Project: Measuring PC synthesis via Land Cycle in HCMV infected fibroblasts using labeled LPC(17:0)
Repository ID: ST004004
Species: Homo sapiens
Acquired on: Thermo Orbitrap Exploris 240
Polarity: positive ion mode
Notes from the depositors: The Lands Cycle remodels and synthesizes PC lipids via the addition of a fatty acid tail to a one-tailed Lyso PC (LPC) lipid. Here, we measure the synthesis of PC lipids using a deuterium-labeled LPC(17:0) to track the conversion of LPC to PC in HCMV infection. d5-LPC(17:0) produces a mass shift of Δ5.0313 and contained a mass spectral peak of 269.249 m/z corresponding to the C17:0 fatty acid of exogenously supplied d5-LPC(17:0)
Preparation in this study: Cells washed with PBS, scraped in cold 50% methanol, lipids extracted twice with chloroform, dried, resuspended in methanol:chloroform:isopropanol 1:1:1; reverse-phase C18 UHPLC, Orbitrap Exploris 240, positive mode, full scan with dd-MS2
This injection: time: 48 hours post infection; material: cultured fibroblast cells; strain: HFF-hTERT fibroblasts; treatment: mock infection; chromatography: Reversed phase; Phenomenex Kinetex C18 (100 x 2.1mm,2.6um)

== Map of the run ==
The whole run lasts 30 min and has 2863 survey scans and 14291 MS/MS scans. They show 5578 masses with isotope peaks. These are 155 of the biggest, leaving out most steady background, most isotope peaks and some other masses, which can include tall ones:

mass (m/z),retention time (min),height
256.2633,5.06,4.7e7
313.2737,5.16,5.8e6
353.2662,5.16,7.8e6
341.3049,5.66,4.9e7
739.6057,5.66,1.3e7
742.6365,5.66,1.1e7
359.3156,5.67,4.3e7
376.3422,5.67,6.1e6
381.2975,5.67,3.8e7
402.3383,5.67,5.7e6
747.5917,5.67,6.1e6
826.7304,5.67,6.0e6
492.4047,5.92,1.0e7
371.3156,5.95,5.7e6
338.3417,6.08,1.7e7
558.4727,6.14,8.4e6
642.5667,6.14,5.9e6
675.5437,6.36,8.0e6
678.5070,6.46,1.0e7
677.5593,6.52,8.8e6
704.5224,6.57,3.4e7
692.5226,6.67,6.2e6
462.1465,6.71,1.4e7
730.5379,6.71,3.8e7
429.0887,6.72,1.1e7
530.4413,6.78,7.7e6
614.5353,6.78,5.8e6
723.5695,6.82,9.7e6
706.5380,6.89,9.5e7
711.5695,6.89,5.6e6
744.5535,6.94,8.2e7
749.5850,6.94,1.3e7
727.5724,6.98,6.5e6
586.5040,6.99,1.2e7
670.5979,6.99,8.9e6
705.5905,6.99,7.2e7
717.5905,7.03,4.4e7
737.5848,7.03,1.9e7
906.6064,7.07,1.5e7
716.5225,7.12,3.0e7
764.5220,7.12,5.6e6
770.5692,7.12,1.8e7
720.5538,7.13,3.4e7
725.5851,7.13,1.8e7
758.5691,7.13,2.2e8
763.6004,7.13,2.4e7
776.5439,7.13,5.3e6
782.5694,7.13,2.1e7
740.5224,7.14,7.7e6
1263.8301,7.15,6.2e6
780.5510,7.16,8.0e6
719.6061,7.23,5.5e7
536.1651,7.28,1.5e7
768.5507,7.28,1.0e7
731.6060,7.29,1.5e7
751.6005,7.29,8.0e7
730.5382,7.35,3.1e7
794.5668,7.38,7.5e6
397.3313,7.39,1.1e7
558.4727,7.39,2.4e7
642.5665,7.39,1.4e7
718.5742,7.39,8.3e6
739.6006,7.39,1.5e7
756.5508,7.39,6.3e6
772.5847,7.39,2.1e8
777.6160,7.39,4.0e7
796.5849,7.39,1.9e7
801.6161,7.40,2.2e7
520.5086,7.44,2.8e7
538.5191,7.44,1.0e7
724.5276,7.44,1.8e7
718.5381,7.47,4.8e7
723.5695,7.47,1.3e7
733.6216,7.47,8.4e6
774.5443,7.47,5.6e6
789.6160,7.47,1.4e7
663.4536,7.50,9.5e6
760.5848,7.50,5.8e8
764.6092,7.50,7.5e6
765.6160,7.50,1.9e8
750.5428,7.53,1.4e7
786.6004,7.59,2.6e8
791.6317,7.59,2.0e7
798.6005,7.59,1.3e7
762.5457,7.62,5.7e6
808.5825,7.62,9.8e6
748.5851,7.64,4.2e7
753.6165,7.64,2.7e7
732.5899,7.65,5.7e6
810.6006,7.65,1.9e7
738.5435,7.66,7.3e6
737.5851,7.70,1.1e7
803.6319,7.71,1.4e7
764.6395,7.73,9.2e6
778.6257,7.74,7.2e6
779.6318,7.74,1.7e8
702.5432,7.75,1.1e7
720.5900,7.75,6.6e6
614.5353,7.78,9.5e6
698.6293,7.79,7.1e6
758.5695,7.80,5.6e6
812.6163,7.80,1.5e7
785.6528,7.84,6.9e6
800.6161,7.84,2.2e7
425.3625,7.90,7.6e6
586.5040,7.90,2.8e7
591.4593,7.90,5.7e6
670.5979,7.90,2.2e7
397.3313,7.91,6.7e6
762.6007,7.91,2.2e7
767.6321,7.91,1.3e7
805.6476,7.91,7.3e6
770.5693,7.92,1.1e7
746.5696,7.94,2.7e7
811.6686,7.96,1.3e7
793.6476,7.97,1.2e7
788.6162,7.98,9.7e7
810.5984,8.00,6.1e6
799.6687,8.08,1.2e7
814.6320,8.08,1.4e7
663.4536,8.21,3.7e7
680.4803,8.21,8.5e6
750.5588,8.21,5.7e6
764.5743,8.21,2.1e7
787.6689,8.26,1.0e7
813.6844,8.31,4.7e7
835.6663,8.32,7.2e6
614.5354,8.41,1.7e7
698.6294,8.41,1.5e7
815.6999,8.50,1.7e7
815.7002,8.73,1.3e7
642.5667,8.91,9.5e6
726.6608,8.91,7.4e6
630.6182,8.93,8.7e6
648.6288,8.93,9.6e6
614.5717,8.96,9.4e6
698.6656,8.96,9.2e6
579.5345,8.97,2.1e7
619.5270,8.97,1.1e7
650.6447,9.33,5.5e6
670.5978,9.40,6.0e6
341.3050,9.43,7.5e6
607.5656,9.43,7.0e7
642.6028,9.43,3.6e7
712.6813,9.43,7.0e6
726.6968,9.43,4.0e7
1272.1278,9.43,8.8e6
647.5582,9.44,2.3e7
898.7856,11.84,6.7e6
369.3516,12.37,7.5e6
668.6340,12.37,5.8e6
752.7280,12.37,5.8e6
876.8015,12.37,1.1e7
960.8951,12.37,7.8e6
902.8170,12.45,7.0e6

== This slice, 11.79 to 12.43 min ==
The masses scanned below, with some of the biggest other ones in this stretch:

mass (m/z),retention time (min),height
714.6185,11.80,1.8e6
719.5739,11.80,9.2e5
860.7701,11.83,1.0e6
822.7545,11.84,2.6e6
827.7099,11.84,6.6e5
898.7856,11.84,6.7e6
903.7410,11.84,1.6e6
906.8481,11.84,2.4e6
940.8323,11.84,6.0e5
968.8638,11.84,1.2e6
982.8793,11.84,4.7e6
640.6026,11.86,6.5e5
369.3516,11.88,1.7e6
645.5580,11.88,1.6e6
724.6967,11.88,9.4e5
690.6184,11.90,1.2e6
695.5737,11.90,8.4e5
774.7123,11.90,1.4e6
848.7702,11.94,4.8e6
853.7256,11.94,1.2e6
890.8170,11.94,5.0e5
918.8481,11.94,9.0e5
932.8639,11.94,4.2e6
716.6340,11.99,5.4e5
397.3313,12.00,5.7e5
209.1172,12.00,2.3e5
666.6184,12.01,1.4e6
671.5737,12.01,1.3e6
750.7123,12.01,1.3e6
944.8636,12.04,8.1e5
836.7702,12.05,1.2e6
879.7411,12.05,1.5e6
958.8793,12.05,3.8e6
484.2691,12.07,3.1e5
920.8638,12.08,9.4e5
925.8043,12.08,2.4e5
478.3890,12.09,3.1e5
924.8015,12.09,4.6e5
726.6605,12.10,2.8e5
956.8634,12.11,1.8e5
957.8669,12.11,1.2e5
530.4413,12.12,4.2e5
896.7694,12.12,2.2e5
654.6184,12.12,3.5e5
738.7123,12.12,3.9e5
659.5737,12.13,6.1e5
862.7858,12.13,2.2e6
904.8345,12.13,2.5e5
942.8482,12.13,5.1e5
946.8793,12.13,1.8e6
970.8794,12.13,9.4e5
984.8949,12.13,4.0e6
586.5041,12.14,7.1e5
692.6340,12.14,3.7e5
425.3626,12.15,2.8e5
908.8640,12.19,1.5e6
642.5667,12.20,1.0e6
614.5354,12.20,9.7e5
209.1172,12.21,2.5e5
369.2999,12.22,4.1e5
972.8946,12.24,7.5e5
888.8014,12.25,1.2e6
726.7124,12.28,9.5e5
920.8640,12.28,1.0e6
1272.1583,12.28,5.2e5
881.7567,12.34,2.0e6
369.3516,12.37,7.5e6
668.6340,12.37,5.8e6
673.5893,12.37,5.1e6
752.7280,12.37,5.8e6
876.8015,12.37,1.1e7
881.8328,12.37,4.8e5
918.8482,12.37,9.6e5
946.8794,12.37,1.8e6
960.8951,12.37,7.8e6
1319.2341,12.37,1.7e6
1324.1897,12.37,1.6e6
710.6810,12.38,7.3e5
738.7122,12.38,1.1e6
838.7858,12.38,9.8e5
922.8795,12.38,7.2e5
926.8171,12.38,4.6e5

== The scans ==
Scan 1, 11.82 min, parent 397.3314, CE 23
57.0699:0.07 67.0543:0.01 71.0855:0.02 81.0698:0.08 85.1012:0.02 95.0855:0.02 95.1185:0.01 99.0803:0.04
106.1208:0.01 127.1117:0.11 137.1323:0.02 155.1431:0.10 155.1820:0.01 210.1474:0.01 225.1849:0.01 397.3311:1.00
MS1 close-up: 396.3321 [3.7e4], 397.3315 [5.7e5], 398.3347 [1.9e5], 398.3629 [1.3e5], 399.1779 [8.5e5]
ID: The ion is C24H45O4+.
Peaks:
m/z 57.0699 C4H9+
m/z 67.0543 C5H7+
m/z 71.0855 C5H11+
m/z 81.0698 C6H9+
m/z 85.1012 C6H13+
m/z 95.0855 C7H11+
m/z 99.0803 C6H11O+
m/z 127.1117 C8H15O+
m/z 137.1323 C10H17+
m/z 155.1431 C10H19O+
m/z 225.1849 C14H25O2+
m/z 397.3311 C24H45O4+ (precursor)

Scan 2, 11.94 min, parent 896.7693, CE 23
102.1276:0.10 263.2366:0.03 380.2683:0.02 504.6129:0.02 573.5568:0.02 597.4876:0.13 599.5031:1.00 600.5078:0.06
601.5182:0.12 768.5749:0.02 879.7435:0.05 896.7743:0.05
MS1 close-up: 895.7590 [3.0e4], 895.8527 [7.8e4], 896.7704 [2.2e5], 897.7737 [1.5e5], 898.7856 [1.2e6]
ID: Ion C57H102NO6+, likely [M+NH4]+ of C57H98O6; structure open. Likely class: Glycerolipids.
Peaks:
m/z 597.4876 C39H65O4+
m/z 599.5031 C39H67O4+
m/z 601.5182 C39H69O4+
m/z 879.7435 C57H99O6+ loss of NH3
m/z 896.7743 C57H102NO6+ (precursor)

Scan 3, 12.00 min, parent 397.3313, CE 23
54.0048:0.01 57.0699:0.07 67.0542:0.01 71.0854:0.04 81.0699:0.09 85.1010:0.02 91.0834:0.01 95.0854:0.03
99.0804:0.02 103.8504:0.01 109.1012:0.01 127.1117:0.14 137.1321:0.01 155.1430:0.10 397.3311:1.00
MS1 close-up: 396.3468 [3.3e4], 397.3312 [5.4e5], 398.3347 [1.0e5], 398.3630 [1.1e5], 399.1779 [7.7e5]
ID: The ion is C24H45O4+. Likely class: Fatty Acyls.
Peaks:
m/z 57.0699 C4H9+
m/z 67.0542 C5H7+
m/z 71.0854 C5H11+
m/z 81.0699 C6H9+
m/z 85.1010 C6H13+
m/z 95.0854 C7H11+
m/z 99.0804 C6H11O+
m/z 109.1012 C8H13+
m/z 127.1117 C8H15O+
m/z 137.1321 C10H17+
m/z 155.1430 C10H19O+
m/z 397.3311 C24H45O4+ (precursor)

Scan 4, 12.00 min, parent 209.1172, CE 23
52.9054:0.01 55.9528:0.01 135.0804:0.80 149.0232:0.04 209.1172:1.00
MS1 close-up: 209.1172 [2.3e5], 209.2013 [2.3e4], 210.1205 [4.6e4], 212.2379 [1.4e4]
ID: The ion is C12H17O3+.
Peaks:
m/z 135.0804 C9H11O+ loss of C3H6O2
m/z 209.1172 C12H17O3+ (precursor)

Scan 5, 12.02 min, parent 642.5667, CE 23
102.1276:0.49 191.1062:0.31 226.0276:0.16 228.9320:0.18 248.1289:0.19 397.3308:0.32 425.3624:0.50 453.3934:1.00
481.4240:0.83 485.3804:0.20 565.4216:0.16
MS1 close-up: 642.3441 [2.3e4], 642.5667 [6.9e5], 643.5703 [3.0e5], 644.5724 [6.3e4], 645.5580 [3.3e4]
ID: The ion is C38H76NO6+.
Peaks:
m/z 191.1062 C12H15O2+
m/z 397.3308 C24H45O4+
m/z 425.3624 C26H49O4+
m/z 453.3934 C28H53O4+
m/z 481.4240 C30H57O4+

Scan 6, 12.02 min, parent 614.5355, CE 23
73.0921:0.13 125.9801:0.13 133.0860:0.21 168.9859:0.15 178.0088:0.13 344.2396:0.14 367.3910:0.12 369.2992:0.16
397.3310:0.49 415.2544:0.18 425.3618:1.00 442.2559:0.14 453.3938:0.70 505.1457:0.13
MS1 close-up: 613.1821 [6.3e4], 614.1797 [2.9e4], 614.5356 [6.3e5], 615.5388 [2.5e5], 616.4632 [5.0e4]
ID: Ion C36H72NO6+, likely [M+NH4]+ of C36H68O6; structure open. Likely class: Glycerolipids.
Peaks:
m/z 369.2992 C22H41O4+
m/z 397.3310 C24H45O4+
m/z 425.3618 C26H49O4+
m/z 453.3938 C28H53O4+

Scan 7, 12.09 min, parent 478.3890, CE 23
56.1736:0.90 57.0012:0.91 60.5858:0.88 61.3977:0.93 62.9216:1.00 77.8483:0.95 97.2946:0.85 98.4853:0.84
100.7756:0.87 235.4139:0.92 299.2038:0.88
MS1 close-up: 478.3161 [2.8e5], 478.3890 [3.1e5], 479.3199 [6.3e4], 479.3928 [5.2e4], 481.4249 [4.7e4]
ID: Tentative composition C29H52NO4+. Some main peaks are unassigned, so the spectrum may be mixed.

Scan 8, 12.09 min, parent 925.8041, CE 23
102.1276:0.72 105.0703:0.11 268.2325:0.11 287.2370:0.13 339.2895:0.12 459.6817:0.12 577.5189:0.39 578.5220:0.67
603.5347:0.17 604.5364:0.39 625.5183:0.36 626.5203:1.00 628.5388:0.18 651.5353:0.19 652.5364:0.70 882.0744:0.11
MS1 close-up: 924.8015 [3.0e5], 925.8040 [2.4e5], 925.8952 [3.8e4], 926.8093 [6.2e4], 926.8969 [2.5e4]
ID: The ion is C59H106NO6+. The selected precursor is its M+1 isotope peak.

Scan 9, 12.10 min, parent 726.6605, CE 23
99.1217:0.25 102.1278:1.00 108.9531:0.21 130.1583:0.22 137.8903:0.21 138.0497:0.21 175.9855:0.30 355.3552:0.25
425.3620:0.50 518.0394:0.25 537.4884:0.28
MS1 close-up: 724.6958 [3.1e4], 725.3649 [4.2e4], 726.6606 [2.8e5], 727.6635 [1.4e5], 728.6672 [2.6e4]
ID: The ion is C44H88NO6+.
Peaks:
m/z 425.3620 C26H49O4+
m/z 537.4884 C34H65O4+

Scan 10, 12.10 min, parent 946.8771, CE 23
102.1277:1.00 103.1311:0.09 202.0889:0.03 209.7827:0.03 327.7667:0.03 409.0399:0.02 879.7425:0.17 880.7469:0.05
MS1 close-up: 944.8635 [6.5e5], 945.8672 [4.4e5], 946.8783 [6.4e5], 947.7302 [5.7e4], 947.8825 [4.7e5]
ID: Tentative composition C60H116NO6+. A better scan would help confirm this.

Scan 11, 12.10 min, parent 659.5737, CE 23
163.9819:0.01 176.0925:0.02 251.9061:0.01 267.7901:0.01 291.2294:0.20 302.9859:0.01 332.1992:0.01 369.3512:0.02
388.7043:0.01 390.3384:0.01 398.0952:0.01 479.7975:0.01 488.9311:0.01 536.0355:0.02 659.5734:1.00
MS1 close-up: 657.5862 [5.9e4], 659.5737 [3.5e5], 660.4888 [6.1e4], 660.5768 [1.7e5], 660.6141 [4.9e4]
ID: Likely the lipid CE 17:1 (C44H76O2, [M+Na]+). A better scan would help confirm this.
Peaks:
m/z 291.2294 C17H32NaO2+
m/z 369.3512 C27H45+
m/z 659.5734 C44H76NaO2+ (precursor)

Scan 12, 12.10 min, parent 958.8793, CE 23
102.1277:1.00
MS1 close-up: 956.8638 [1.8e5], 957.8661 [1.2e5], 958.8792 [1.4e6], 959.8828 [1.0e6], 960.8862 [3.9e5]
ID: The ion is C61H116NO6+. A better scan would help confirm this.

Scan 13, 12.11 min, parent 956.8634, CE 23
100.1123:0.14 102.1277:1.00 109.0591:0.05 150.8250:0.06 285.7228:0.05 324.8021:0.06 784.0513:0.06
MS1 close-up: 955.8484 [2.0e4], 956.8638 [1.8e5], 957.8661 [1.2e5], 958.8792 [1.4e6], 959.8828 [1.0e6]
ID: Tentative composition C61H114NO6+.

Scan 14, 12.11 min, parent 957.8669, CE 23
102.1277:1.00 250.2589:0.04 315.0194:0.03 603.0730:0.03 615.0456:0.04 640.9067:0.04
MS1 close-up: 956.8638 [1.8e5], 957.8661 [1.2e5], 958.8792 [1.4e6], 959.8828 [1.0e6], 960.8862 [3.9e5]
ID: The ion is C61H114NO6+. The selected precursor is its M+1 isotope peak.

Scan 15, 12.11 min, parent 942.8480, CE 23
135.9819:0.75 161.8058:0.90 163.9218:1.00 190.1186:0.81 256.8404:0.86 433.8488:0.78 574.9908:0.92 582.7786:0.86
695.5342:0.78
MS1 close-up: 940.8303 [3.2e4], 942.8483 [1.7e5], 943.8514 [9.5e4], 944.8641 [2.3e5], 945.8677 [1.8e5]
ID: Tentative composition C60H112NO6+. Some main peaks are unassigned, so the spectrum may be mixed.

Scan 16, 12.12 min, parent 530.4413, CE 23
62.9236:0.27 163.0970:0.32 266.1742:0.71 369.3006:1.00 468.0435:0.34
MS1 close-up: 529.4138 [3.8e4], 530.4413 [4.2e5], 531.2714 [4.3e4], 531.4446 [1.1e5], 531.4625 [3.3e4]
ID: Tentative composition C30H60NO6+.
Peaks:
m/z 163.0970 C7H15O4+
m/z 266.1742 C15H24NO3+
m/z 369.3006 C22H41O4+

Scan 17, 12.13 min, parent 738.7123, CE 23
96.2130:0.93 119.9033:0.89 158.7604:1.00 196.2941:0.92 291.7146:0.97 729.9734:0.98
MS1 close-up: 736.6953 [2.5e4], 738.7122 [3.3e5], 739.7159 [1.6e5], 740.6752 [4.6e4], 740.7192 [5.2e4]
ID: Tentative composition C50H92NO2+. A better scan would help confirm this. Some main peaks are unassigned, so the spectrum may be mixed.

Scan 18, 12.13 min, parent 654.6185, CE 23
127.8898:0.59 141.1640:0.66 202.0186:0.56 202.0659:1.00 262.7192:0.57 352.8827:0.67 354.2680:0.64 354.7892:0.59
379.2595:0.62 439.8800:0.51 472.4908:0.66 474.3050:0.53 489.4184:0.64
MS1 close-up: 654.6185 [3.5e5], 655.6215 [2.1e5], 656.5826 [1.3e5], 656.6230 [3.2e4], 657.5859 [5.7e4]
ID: Comes out with scan 11, and together they fit one molecule, C44H76O2, as [M+Na]+ there and [M+NH4]+ here. So this ion is probably C44H80NO2+.

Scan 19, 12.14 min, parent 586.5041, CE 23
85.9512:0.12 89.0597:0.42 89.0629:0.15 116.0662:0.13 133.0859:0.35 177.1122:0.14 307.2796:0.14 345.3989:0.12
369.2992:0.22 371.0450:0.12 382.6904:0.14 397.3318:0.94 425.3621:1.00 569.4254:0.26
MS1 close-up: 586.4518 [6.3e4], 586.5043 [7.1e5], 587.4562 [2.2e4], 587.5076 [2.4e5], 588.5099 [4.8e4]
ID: Tentative composition C34H68NO6+.
Peaks:
m/z 369.2992 C22H41O4+
m/z 397.3318 C24H45O4+
m/z 425.3621 C26H49O4+

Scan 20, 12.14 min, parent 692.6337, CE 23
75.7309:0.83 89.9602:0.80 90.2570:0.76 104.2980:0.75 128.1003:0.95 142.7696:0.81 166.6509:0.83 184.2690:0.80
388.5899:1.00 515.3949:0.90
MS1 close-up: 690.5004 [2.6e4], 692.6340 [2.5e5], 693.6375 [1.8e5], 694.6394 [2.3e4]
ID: Tentative composition C47H82NO2+. A better scan would help confirm this. Some main peaks are unassigned, so the spectrum may be mixed.

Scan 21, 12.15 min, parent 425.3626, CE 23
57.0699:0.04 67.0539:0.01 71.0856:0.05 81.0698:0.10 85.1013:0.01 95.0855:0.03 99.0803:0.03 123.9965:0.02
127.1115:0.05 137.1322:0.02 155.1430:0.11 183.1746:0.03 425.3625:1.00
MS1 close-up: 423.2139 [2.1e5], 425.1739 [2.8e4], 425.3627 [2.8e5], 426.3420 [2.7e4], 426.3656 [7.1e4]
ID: The ion is C26H49O4+. May be an in-source fragment.
Peaks:
m/z 57.0699 C4H9+
m/z 67.0539 C5H7+
m/z 71.0856 C5H11+
m/z 81.0698 C6H9+
m/z 85.1013 C6H13+
m/z 95.0855 C7H11+
m/z 99.0803 C6H11O+
m/z 127.1115 C8H15O+
m/z 137.1322 C10H17+
m/z 155.1430 C10H19O+
m/z 183.1746 C12H23O+
m/z 425.3625 C26H49O4+ (precursor)

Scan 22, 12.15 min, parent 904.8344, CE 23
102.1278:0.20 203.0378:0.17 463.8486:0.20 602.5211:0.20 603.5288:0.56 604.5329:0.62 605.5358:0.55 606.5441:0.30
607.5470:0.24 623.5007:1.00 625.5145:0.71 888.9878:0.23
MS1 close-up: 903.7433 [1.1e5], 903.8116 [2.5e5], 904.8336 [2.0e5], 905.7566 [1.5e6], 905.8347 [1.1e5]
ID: Tentative composition C57H110NO6+.

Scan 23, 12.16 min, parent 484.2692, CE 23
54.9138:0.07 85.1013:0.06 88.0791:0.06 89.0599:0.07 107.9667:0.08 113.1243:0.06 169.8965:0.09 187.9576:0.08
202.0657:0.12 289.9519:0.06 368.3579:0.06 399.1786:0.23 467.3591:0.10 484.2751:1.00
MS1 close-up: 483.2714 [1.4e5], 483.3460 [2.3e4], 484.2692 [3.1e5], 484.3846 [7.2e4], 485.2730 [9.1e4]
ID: No annotation.

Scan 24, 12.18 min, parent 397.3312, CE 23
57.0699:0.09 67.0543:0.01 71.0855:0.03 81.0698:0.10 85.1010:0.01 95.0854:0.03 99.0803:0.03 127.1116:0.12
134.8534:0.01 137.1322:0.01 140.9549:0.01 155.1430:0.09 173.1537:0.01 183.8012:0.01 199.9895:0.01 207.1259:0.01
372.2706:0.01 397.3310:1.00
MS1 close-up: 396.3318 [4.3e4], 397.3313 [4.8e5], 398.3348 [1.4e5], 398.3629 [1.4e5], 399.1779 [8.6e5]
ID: The ion is C24H45O4+. Likely class: Fatty Acyls.
Peaks:
m/z 57.0699 C4H9+
m/z 67.0543 C5H7+
m/z 71.0855 C5H11+
m/z 81.0698 C6H9+
m/z 85.1010 C6H13+
m/z 95.0854 C7H11+
m/z 99.0803 C6H11O+
m/z 127.1116 C8H15O+
m/z 137.1322 C10H17+
m/z 155.1430 C10H19O+
m/z 173.1537 C10H21O2+
m/z 397.3310 C24H45O4+ (precursor)

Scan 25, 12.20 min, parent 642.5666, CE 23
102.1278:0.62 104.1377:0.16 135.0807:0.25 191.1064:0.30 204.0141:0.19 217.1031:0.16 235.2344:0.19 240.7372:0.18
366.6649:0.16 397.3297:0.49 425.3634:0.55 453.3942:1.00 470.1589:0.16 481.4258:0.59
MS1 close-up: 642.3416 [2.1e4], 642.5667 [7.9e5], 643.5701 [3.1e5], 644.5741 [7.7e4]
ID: The ion is C38H76NO6+. Likely class: Glycerolipids.
Peaks:
m/z 135.0807 C9H11O+
m/z 191.1064 C12H15O2+
m/z 425.3634 C26H49O4+
m/z 453.3942 C28H53O4+
m/z 481.4258 C30H57O4+

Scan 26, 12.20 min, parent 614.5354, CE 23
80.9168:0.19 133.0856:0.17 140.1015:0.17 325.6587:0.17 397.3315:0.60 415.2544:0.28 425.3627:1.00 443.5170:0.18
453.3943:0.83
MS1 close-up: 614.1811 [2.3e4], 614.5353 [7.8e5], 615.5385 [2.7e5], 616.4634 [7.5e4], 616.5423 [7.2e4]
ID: Ion C36H72NO6+, likely [M+NH4]+ of C36H68O6; structure open.
Peaks:
m/z 397.3315 C24H45O4+
m/z 425.3627 C26H49O4+
m/z 453.3943 C28H53O4+

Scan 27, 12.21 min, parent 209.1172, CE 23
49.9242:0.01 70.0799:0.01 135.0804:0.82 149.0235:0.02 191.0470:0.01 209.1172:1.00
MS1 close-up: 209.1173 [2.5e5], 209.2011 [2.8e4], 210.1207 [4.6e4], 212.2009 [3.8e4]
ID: The ion is C12H17O3+.
Peaks:
m/z 135.0804 C9H11O+ loss of C3H6O2
m/z 209.1172 C12H17O3+ (precursor)

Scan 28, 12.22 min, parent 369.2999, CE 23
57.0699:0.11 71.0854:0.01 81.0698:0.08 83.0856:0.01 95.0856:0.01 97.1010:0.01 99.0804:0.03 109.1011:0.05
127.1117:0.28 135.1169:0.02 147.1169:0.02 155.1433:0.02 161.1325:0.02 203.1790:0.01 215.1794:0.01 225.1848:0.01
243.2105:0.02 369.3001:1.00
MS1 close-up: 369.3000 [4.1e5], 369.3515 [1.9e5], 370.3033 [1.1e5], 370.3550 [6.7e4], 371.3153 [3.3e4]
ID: The ion is C22H41O4+. May be an in-source fragment.
Peaks:
m/z 57.0699 C4H9+
m/z 71.0854 C5H11+
m/z 81.0698 C6H9+
m/z 83.0856 C6H11+
m/z 95.0856 C7H11+
m/z 99.0804 C6H11O+
m/z 109.1011 C8H13+
m/z 127.1117 C8H15O+
m/z 135.1169 C10H15+
m/z 147.1169 C11H15+
m/z 155.1433 C10H19O+
m/z 161.1325 C12H17+
m/z 225.1848 C14H25O2+
m/z 369.3001 C22H41O4+ (precursor)

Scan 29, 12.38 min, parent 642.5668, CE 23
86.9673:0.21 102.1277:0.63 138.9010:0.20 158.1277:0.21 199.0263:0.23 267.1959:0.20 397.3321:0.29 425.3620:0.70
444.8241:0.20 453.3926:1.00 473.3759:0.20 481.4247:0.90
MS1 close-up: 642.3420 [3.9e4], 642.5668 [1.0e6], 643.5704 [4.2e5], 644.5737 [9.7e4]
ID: The ion is C38H76NO6+.
Peaks:
m/z 267.1959 C16H27O3+
m/z 397.3321 C24H45O4+
m/z 425.3620 C26H49O4+
m/z 453.3926 C28H53O4+
m/z 481.4247 C30H57O4+

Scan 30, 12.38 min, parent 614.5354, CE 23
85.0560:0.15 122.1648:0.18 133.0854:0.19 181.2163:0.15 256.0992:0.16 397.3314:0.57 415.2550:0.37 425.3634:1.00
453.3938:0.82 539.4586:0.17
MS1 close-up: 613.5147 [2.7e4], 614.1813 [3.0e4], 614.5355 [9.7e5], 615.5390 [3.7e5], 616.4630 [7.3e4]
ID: Tentative composition C36H72NO6+.
Peaks:
m/z 397.3314 C24H45O4+
m/z 425.3634 C26H49O4+
m/z 453.3938 C28H53O4+

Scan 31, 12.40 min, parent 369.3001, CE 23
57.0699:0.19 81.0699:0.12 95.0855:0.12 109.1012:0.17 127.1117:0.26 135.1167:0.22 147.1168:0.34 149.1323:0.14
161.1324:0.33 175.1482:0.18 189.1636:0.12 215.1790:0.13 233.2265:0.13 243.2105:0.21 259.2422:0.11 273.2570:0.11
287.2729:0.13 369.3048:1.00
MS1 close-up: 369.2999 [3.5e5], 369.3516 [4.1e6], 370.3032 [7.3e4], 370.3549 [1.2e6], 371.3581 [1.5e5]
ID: The ion is C22H41O4+. May be an in-source fragment.
Peaks:
m/z 57.0699 C4H9+
m/z 81.0699 C6H9+
m/z 95.0855 C7H11+
m/z 109.1012 C8H13+
m/z 127.1117 C8H15O+
m/z 135.1167 C10H15+
m/z 147.1168 C11H15+
m/z 149.1323 C11H17+
m/z 161.1324 C12H17+
m/z 175.1482 C13H19+
m/z 189.1636 C14H21+
m/z 233.2265 C17H29+
m/z 259.2422 C19H31+
m/z 273.2570 C20H33+
m/z 287.2729 C21H35+

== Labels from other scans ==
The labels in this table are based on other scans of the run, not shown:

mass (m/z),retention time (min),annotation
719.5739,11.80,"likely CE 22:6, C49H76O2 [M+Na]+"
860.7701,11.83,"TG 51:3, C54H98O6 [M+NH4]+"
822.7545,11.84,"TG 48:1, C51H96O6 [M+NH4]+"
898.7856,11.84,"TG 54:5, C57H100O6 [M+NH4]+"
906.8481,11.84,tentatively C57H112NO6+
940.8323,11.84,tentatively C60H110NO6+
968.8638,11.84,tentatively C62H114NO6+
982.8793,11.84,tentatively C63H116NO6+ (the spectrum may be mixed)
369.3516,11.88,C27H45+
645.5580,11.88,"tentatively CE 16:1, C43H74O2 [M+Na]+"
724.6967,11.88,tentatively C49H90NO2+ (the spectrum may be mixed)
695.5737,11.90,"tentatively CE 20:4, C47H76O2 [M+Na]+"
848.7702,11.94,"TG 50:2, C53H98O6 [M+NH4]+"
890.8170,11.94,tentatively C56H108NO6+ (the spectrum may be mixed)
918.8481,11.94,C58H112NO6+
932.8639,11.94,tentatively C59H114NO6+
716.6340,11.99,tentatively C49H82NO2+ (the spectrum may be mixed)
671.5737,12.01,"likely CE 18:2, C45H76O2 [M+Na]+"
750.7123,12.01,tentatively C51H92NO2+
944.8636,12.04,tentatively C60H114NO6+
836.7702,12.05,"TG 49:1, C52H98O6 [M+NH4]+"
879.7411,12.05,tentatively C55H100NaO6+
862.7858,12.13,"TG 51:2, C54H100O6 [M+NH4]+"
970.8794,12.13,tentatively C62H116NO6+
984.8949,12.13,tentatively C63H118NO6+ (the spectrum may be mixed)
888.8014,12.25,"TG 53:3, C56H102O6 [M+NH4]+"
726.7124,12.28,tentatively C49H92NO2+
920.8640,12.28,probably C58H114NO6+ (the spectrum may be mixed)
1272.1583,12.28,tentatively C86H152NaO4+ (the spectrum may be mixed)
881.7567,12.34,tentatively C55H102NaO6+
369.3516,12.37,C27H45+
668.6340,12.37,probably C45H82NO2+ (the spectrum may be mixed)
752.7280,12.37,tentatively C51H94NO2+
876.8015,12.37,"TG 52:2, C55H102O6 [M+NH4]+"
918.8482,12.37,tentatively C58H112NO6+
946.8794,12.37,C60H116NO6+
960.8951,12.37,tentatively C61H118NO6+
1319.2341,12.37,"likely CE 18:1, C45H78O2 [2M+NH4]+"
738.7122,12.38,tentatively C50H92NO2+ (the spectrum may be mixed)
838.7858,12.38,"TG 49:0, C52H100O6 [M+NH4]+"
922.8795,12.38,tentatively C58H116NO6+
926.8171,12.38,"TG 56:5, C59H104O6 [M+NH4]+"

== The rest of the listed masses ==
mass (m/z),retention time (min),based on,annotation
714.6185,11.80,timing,probably [M+NH4]+ of the molecule that gives 719.5739 (likely CE 22:6)
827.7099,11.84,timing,probably [M+Na]+ of the molecule that gives 822.7545 (TG 48:1)
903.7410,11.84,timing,probably [M+Na]+ of the molecule that gives 898.7856 (TG 54:5)
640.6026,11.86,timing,probably [M+NH4]+ of the molecule that gives 645.5580 (tentatively CE 16:1)
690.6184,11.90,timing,probably [M+NH4]+ of the molecule that gives 695.5737 (tentatively CE 20:4)
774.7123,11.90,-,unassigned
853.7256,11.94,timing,probably [M+Na]+ of the molecule that gives 848.7702 (TG 50:2)
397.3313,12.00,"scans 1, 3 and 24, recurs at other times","C24H45O4+ (perhaps background, or a peak's tail)"
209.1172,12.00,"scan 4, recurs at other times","C12H17O3+ (perhaps background, or a peak's tail)"
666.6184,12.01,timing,probably [M+NH4]+ of the molecule that gives 671.5737 (likely CE 18:2)
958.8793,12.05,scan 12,probably C61H116NO6+
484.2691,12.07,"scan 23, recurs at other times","unassigned (perhaps background, or a peak's tail)"
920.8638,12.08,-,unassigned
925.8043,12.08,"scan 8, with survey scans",probably an isotope peak of 924.8015
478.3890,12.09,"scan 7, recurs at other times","tentatively C29H52NO4+ (the spectrum may be mixed) (perhaps background, or a peak's tail)"
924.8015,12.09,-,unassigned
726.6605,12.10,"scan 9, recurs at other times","C44H88NO6+ (perhaps background, or a peak's tail)"
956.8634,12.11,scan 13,tentatively C61H114NO6+
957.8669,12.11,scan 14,perhaps an isotope peak of C61H114NO6+
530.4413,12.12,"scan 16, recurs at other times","tentatively C30H60NO6+ (perhaps background, or a peak's tail)"
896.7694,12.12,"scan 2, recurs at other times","probably C57H98O6 [M+NH4]+ (perhaps background, or a peak's tail)"
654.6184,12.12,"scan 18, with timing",probably [M+NH4]+ of the molecule that gives 659.5737 (likely CE 17:1)
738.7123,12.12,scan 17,tentatively C50H92NO2+ (the spectrum may be mixed)
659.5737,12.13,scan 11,"likely CE 17:1, C44H76O2 [M+Na]+"
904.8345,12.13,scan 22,tentatively C57H110NO6+
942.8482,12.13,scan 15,tentatively C60H112NO6+ (the spectrum may be mixed)
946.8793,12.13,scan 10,tentatively C60H116NO6+
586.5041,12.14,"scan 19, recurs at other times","tentatively C34H68NO6+ (perhaps background, or a peak's tail)"
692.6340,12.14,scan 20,tentatively C47H82NO2+ (the spectrum may be mixed)
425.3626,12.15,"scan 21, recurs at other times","C26H49O4+ (perhaps background, or a peak's tail)"
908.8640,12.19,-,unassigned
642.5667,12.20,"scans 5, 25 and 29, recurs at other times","C38H76NO6+ (perhaps background, or a peak's tail)"
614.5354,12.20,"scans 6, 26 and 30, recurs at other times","probably C36H68O6 [M+NH4]+ (perhaps background, or a peak's tail)"
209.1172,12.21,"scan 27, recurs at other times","C12H17O3+ (perhaps background, or a peak's tail)"
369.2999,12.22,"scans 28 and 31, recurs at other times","C22H41O4+ (perhaps background, or a peak's tail)"
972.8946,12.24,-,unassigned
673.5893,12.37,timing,probably [M+Na]+ of the molecule that gives 668.6340 (C45H78O2)
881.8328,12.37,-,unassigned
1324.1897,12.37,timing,probably [2M+Na]+ of the molecule that gives 1319.2341 (likely CE 18:1)
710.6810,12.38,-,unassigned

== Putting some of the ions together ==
- At 11.80 min, 2 masses probably come from one molecule, likely CE 22:6 (C49H76O2): 719.5739 [M+Na]+ and 714.6185 [M+NH4]+.
- At 11.84 min, 2 masses probably come from one molecule, TG 54:5 (C57H100O6): 898.7856 [M+NH4]+ and 903.7410 [M+Na]+.
- At 11.84 min, 2 masses probably come from one molecule, TG 48:1 (C51H96O6): 822.7545 [M+NH4]+ and 827.7099 [M+Na]+.
- At 11.88 min, 2 masses probably come from one molecule, tentatively CE 16:1 (C43H74O2): 645.5580 [M+Na]+ and 640.6026 [M+NH4]+.
- At 11.90 min, 2 masses probably come from one molecule, tentatively CE 20:4 (C47H76O2): 695.5737 [M+Na]+ and 690.6184 [M+NH4]+.
- At 11.94 min, 2 masses probably come from one molecule, TG 50:2 (C53H98O6): 848.7702 [M+NH4]+ and 853.7256 [M+Na]+.
- At 12.01 min, 2 masses probably come from one molecule, likely CE 18:2 (C45H76O2): 671.5737 [M+Na]+ and 666.6184 [M+NH4]+.
- At 12.13 min, 2 masses probably come from one molecule, likely CE 17:1 (C44H76O2): 659.5737 [M+Na]+ and 654.6184 [M+NH4]+.
- At 12.37 min, 2 masses probably come from one molecule, likely CE 18:1 (C45H78O2): 1319.2341 [2M+NH4]+ and 1324.1897 [2M+Na]+.
- At 12.37 min, 2 masses probably come from one molecule, C45H78O2: 668.6340 [M+NH4]+ and 673.5893 [M+Na]+.